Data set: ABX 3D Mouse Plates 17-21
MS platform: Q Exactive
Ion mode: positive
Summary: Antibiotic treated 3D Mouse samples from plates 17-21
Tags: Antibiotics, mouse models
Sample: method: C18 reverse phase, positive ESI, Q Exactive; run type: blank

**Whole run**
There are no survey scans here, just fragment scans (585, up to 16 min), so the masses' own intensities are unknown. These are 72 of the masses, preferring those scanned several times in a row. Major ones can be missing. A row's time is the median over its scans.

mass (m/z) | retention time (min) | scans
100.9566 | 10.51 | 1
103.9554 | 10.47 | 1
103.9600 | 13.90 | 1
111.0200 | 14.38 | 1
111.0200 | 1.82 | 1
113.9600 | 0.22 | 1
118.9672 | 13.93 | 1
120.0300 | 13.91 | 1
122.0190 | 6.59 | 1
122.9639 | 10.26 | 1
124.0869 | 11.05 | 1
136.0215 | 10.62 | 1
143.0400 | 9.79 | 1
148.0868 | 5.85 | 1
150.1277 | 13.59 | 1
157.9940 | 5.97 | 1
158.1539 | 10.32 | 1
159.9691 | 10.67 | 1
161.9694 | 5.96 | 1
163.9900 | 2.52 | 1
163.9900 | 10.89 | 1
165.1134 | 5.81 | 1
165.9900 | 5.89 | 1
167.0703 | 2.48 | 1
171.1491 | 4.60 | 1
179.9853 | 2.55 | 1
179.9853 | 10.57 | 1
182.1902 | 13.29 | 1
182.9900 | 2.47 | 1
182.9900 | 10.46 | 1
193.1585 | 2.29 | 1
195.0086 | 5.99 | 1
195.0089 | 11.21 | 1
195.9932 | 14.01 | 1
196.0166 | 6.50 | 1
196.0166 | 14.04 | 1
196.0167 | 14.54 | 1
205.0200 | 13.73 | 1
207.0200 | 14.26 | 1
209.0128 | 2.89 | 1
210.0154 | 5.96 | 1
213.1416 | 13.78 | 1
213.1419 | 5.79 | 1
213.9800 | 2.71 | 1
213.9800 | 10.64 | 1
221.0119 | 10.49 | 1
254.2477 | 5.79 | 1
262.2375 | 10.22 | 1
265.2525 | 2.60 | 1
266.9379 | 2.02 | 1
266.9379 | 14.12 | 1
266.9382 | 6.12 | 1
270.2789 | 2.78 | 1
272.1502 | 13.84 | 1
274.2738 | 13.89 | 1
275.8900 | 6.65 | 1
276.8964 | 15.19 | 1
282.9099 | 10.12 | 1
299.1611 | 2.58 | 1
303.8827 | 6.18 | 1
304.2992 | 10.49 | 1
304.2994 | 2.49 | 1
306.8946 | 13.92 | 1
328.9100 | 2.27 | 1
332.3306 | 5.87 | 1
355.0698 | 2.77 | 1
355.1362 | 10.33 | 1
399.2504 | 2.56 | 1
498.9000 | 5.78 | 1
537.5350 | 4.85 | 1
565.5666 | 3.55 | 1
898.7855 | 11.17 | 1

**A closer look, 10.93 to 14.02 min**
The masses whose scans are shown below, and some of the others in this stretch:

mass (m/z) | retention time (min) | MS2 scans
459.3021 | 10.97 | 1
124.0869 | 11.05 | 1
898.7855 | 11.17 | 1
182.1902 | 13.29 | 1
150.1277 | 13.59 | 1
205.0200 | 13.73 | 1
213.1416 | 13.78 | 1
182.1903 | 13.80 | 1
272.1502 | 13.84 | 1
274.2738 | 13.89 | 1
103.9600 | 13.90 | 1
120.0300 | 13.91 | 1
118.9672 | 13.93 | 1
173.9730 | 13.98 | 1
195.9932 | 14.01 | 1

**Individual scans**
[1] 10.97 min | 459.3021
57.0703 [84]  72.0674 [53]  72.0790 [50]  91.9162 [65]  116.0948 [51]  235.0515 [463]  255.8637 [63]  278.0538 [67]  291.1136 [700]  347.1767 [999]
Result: Likely formula C28H43O3P ([M+H]+, ion C28H44O3P+). Likely class: Benzene and substituted derivatives.
Possible structures for C28H43O3P [M+H]+ (probability): bis(2,4-ditert-butylphenyl) hydrogen phosphite, CC(C)(C)c1ccc(OP(O)Oc2ccc(C(C)(C)C)cc2C(C)(C)C)c(C(C)(C)C)c1 0.41 | bis(3,5-ditert-butylphenyl) hydrogen phosphite, CC(C)(C)c1cc(OP(O)Oc2cc(C(C)(C)C)cc(C(C)(C)C)c2)cc(C(C)(C)C)c1 0.03 | bis(3,4-ditert-butylphenyl) hydrogen phosphite, CC(C)(C)c1ccc(OP(O)Oc2ccc(C(C)(C)C)c(C(C)(C)C)c2)cc1C(C)(C)C 0.03 | none of these 0.53
Peaks: 57.0703: C4H9+ | 235.0515: C12H12O3P+ | 291.1136: C16H20O3P+ (C12H24 lost) | 347.1767: C20H28O3P+ (C8H16 lost)

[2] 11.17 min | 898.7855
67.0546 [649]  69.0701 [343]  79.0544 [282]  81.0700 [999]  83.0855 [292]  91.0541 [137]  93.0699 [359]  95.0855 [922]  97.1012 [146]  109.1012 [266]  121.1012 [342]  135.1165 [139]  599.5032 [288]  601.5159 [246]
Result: Level 3: TG 54:5 | C57H100O6 | [M+NH4]+. Sum composition; the individual chains are not resolved.
Peaks: 67.0546: C5H7+ | 69.0701: C5H9+ | 79.0544: C6H7+ | 81.0700: C6H9+ | 83.0855: C6H11+ | 91.0541: C7H7+ | 93.0699: C7H9+ | 95.0855: C7H11+ | 97.1012: C7H13+ | 109.1012: C8H13+ | 121.1012: C9H13+ | 135.1165: C10H15+ | 599.5032: C39H67O4+

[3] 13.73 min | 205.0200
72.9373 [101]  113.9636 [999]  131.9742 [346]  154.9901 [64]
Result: Likely inorganic or metal-containing ion.

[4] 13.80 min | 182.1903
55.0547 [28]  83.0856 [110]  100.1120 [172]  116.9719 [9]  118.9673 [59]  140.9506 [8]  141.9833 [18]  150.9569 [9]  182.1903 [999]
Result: Composition C12H24N+; not identified further. Likely class: Organonitrogen compounds.
Peaks: 55.0547: C4H7+ (C8H17N lost) | 83.0856: C6H11+ (C6H13N lost) | 100.1120: C6H14N+ (C6H10 lost) | 182.1903: precursor

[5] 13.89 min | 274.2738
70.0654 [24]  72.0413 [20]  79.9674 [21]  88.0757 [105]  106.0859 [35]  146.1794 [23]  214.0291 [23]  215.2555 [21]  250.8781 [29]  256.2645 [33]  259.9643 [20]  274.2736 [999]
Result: Composition C16H36NO2+; not identified further.
Peaks: 70.0654: C4H8N+ | 88.0757: C4H10NO+ (C12H26O lost) | 106.0859: C4H12NO2+ (C12H24 lost) | 256.2645: C16H34NO+ (H2O lost) | 274.2736: precursor

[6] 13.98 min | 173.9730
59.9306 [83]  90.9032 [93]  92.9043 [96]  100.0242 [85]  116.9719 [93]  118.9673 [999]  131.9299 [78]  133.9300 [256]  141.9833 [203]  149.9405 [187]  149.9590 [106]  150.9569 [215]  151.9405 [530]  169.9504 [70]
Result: Likely inorganic or metal-containing ion.

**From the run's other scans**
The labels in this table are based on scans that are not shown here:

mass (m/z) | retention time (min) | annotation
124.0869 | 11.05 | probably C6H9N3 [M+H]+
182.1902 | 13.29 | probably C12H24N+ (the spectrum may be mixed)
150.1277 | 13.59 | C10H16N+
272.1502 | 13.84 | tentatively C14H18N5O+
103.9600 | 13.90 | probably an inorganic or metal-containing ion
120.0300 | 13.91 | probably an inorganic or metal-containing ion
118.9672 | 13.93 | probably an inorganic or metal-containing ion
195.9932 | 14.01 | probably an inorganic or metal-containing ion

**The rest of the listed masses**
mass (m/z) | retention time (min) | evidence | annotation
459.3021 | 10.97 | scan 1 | probably C28H43O3P [M+H]+
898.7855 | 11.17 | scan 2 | TG 54:5, C57H100O6 [M+NH4]+
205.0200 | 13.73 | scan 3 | probably an inorganic or metal-containing ion
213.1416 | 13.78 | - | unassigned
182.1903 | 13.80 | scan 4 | C12H24N+
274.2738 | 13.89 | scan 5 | C16H36NO2+
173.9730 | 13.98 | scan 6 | probably an inorganic or metal-containing ion